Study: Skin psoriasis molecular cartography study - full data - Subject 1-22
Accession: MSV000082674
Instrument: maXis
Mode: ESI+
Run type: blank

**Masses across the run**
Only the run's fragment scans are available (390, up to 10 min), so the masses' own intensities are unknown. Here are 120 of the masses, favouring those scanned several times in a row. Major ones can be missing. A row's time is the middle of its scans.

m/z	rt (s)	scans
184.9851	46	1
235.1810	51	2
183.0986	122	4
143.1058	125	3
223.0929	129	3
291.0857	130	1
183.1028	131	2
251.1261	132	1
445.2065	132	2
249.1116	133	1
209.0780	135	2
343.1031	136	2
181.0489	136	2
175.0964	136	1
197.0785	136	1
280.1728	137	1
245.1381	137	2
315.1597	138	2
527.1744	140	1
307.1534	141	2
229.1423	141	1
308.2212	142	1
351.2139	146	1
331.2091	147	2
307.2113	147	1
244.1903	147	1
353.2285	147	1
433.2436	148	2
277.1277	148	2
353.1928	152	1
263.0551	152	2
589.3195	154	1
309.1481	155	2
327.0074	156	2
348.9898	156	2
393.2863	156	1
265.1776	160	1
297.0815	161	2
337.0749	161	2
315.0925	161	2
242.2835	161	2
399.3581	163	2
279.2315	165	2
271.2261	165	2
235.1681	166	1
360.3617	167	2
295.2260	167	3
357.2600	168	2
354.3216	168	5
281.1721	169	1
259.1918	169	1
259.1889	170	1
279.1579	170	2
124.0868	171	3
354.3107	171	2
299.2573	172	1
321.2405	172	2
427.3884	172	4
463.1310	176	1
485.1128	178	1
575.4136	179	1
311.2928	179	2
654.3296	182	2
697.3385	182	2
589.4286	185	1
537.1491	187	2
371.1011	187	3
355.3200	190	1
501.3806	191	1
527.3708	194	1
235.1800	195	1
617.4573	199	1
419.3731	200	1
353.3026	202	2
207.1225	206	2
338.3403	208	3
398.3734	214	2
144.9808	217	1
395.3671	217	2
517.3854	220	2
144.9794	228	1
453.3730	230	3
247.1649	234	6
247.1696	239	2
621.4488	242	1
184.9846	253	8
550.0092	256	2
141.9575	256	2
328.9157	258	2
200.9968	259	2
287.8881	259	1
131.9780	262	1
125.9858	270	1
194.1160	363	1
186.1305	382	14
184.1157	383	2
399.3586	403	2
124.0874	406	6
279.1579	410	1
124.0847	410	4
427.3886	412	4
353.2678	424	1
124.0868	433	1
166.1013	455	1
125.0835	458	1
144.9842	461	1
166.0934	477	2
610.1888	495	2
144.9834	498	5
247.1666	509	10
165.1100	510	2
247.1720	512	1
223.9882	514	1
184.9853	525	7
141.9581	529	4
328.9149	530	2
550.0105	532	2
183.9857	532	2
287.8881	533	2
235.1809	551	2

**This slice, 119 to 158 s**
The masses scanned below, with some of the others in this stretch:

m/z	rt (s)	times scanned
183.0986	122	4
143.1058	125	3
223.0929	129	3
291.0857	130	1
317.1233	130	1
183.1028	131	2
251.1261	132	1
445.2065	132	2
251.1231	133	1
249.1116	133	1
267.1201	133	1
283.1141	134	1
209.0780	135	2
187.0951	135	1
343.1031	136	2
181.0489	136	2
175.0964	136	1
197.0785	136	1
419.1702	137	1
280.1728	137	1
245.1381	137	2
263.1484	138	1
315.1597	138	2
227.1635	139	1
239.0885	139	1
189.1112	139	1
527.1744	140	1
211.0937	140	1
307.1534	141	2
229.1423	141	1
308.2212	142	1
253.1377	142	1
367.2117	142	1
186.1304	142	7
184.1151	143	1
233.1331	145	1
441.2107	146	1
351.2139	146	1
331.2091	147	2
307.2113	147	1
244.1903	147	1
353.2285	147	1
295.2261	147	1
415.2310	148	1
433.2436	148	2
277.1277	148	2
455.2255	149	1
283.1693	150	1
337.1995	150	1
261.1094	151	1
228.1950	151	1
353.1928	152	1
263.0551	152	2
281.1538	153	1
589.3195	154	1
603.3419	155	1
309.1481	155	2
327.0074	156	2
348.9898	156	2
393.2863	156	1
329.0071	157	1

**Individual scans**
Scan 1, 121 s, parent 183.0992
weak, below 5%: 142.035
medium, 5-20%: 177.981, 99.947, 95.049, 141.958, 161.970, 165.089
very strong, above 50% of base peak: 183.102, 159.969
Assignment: Likely inorganic or metal-containing ion. A better scan would help confirm this. Confidence 0.74.

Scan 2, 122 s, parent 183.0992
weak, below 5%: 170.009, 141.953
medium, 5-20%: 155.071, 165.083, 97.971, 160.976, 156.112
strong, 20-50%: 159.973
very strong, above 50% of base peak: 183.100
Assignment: Tentative composition C8H16NaO3+.

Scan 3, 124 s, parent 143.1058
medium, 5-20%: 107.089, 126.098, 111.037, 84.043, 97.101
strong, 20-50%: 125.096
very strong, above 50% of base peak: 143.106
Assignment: Tentative composition C8H15O2+. A better scan would help confirm this.

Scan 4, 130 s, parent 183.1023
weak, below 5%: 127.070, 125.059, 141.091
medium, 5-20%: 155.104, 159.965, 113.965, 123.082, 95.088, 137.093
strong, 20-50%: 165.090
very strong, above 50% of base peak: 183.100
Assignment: Tentative composition C10H15O3+. A better scan would help confirm this.

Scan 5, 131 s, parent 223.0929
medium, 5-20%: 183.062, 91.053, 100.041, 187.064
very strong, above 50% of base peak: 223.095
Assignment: C10H16NaO4+; most likely C10H16O4 as [M+Na]+. No structure assigned. Confidence 0.78.
Possible structures for C10H16O4 [M+Na]+ (probability):
  Camphoric acid, CC1(C(=O)O)CCC(C(=O)O)C1(C)C (0.11)
  something else (0.89)
Assigned peaks:
  223.095: precursor
  183.062: C7H12NaO4+

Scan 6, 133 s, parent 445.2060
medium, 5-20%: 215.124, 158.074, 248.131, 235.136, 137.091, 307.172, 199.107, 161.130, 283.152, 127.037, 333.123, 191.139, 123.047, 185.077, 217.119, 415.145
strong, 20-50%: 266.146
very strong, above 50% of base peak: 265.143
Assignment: C21H33O10+; most likely C21H32O10 as [M+H]+. No structure assigned. Confidence 0.82.
Possible structures for C21H32O10 [M+H]+ (probability):
  dihydrophaseic acid 4-O-glucoside, CC(C=CC1(O)C2(C)COC1(C)CC(OC1OC(CO)C(O)C(O)C1O)C2)=CC(=O)O (0.14)
  CC1C(=O)CC23CC(=O)OC2(CC(O)C3C)C1(C)COC1OC(CO)C(O)C(O)C1O (0.06)
  CC1C2(O)OC34CCC(C)C3(CC(=O)OCC14C)C2OC1OC(CO)C(O)C(O)C1O (0.04)
  something else (0.76)
Assigned peaks:
  283.152: C15H23O5+
  265.143: C15H21O4+

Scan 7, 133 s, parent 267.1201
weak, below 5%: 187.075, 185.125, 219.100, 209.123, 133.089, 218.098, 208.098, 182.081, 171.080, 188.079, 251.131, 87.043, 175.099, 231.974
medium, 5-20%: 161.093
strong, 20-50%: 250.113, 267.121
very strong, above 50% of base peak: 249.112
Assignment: Tentative composition C12H20NaO5+.

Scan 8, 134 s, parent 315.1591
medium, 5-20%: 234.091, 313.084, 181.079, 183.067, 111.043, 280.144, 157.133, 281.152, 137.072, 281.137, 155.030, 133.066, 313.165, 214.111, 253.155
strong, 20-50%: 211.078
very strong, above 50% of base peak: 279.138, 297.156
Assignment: Tentative composition C19H23O4+.

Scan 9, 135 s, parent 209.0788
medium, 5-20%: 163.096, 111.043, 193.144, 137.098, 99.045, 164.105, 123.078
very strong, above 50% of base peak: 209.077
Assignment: Tentative composition C9H14NaO4+. A better scan would help confirm this.

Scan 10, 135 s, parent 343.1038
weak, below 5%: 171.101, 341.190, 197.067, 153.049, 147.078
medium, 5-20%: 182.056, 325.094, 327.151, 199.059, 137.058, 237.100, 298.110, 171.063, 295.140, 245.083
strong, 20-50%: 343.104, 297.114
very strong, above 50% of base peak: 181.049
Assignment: Precursor loses H2O to 325.094. Tentative formulas, best first: C16H15N4O5+ 0.31. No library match.

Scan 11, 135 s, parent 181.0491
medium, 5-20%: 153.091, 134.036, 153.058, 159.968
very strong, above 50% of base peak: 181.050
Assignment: Tentative composition C9H9O4+.

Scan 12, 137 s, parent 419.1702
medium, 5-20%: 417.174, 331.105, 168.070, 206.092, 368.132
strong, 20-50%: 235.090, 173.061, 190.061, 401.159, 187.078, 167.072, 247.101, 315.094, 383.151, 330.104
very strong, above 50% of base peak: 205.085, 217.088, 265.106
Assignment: Tentative composition C22H27O8+. A better scan would help confirm this.

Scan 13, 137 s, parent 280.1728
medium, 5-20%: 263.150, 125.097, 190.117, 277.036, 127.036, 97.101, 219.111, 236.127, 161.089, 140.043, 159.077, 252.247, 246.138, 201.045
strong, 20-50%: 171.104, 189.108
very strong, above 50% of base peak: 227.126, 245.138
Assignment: Precursor loses C3H9NO2 to 189.108. By mass alone: 97.101 C7H13+. No formula scored well. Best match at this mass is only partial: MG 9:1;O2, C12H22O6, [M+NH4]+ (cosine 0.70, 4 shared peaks).

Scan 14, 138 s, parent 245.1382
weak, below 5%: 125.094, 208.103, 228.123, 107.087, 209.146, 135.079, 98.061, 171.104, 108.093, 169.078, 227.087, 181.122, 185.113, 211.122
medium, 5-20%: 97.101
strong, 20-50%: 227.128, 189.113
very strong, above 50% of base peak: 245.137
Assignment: Tentative composition C12H21O5+. Another ion of the same compound would help confirm this. Confidence 0.68.
Assigned peaks:
  245.137: precursor
  227.128: C12H19O4+
  189.113: C9H17O4+
  181.122: C11H17O2+
  135.079: C9H11O+
  97.101: C7H13+

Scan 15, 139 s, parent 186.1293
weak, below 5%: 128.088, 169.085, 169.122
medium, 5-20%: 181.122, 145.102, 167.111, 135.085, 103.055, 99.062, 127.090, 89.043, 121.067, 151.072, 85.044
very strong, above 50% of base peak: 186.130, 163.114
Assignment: By mass alone: 145.102 C11H13+, 103.055 C8H7+. No formula scored well. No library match.

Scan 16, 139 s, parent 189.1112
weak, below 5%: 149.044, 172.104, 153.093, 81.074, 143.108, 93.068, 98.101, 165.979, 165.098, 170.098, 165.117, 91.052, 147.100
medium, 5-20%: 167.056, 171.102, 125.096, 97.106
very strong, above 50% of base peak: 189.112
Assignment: C9H17O4+; most likely C9H16O4 as [M+H]+. No structure assigned.

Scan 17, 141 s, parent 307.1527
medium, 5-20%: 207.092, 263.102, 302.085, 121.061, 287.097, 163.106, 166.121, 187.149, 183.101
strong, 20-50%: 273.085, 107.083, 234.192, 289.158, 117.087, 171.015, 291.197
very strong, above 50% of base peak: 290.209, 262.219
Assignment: No formula scored well. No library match.

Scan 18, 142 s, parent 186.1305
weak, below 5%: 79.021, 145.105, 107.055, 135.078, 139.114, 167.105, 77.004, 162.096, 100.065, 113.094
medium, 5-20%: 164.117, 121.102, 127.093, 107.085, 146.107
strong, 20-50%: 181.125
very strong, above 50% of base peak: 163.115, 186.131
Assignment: No formula scored well. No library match.

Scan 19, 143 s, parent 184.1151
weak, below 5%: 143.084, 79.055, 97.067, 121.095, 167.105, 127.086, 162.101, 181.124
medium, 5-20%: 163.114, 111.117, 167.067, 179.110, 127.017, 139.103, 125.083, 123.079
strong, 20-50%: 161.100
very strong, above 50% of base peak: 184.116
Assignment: By mass alone: 111.117 C8H15+, 79.055 C6H7+. No formula scored well. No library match.

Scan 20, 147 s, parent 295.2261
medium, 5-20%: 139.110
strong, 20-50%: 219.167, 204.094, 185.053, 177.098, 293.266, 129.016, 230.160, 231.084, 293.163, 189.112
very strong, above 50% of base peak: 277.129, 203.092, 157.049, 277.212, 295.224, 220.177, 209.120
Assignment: Tentative composition C18H31O3+. Much of the strong signal is not assigned to this ion.

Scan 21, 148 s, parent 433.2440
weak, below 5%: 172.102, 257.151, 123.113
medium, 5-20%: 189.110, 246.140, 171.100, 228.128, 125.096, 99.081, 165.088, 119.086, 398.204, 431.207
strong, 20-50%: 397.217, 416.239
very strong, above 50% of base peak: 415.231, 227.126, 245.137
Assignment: Tentative composition C21H37O9+.
Assigned peaks:
  416.239: C21H36O8+•
  415.231: C21H35O8+
  245.137: C12H21O5+
  125.096: C8H13O+
  119.086: C9H11+
  99.081: C6H11O+

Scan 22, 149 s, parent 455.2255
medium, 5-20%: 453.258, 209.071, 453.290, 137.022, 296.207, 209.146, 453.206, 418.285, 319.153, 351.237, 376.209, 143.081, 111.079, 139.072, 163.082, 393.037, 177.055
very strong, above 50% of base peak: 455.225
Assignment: Tentative composition C21H36NaO9+. Another ion of the same compound would help confirm this.

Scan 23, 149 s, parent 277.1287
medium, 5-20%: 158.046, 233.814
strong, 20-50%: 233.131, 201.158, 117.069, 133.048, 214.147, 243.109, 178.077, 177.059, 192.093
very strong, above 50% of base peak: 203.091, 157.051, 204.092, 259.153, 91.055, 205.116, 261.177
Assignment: Likely Triethyl citrate, CCOC(=O)CC(O)(CC(=O)OCC)C(=O)OCC (C12H20O7, [M+H]+). Much of the strong signal is not assigned to this ion.

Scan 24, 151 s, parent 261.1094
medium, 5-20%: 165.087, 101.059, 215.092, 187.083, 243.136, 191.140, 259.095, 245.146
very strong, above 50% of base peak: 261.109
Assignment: Tentative composition C13H18NaO4+. Another ion of the same compound would help confirm this.

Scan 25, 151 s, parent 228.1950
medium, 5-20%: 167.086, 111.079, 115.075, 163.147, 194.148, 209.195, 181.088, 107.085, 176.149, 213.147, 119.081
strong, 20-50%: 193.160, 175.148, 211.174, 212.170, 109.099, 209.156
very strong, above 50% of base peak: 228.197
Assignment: Tentative composition C13H26NO2+.

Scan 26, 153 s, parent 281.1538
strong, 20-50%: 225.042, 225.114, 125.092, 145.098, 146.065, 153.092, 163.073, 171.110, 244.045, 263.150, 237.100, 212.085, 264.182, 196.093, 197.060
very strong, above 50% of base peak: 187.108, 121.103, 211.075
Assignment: Tentative composition C19H21O2+. This spectrum alone may not be enough to confirm it. Much of the strong signal is not assigned to this ion.

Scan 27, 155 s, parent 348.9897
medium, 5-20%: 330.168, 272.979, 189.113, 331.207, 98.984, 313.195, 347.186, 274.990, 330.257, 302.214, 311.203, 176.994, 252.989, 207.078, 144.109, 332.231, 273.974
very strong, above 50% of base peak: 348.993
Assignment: Tentative composition C9H18Cl3NaO4P+. Another ion of the same compound would help confirm this.

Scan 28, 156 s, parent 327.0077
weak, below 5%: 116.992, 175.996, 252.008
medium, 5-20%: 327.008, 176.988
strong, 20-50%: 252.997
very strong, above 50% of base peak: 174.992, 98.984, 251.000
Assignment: Tentative composition C9H19Cl3O4P+. Confidence 0.80.
Possible structures for C9H18Cl3O4P [M+H]+ (probability):
  Tris(2-chloropropyl) phosphate, CC(Cl)COP(=O)(OCC(C)Cl)OCC(C)Cl (0.38)
  Tris(1-chloro-2-propyl)phosphate, CC(CCl)OP(=O)(OC(C)CCl)OC(C)CCl (0.17)
  bis(1-chloropropan-2-yl) 2-chloropropyl phosphate, CC(Cl)COP(=O)(OC(C)CCl)OC(C)CCl (0.06)
  1-chloropropan-2-yl bis(2-chloropropyl) phosphate, CC(Cl)COP(=O)(OCC(C)Cl)OC(C)CCl (0.04)
  Tris(3-chloropropyl) phosphate, O=P(OCCCCl)(OCCCCl)OCCCCl (0.04)
  something else (0.31)

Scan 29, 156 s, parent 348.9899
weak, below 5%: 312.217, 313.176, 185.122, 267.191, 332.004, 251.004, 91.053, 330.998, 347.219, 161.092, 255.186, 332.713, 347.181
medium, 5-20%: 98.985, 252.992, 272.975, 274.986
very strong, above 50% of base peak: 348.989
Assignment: Tentative composition C9H18Cl3NaO4P+. Another ion of the same compound would help confirm this.

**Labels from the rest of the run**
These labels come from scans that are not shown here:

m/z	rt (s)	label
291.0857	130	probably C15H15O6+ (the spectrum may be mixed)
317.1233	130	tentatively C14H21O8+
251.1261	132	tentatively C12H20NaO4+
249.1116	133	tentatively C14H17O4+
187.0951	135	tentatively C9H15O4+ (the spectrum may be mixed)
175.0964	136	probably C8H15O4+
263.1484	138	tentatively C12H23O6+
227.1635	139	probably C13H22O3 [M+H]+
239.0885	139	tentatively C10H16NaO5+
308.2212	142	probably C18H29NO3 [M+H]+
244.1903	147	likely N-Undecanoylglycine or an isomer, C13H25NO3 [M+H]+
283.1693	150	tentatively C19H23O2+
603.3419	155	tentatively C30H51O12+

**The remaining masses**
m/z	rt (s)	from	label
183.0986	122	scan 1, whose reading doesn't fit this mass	not assigned
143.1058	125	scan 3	tentatively C8H15O2+
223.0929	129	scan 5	probably C10H16O4 [M+Na]+
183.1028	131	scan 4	tentatively C10H15O3+
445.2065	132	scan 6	probably C21H32O10 [M+H]+
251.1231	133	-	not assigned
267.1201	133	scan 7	tentatively C12H20NaO5+
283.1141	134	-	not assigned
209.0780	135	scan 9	tentatively C9H14NaO4+
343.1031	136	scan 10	not assigned
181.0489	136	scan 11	tentatively C9H9O4+
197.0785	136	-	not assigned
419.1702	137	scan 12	tentatively C22H27O8+
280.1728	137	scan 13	not assigned
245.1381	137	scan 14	tentatively C12H21O5+
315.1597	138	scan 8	tentatively C19H23O4+
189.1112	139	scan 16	probably C9H16O4 [M+H]+
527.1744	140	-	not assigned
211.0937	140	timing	probably [M+Na]+ of the molecule that gives 189.1112 (C9H16O4)
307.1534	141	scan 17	not assigned
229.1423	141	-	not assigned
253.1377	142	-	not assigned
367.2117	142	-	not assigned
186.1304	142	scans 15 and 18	not assigned
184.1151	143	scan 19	not assigned
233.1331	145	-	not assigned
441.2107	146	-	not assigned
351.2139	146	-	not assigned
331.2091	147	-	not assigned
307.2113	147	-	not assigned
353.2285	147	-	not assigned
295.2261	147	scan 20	tentatively C18H31O3+ (the spectrum may be mixed)
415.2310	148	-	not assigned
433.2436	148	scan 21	tentatively C21H37O9+
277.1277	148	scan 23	likely Triethyl citrate, C12H20O7 [M+H]+ (the spectrum may be mixed), usually a lab contaminant
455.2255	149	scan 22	tentatively C21H36NaO9+
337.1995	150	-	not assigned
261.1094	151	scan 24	tentatively C13H18NaO4+
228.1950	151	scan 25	tentatively C13H26NO2+
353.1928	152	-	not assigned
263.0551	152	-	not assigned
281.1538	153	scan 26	tentatively C19H21O2+ (the spectrum may be mixed)
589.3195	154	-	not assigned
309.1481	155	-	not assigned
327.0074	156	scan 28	tentatively C9H19Cl3O4P+
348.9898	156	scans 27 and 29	tentatively C9H18Cl3NaO4P+
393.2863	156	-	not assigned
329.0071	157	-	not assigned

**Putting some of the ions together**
- At 139 s, 2 masses probably come from one molecule, C9H16O4: 189.1112 [M+H]+ and 211.0937 [M+Na]+.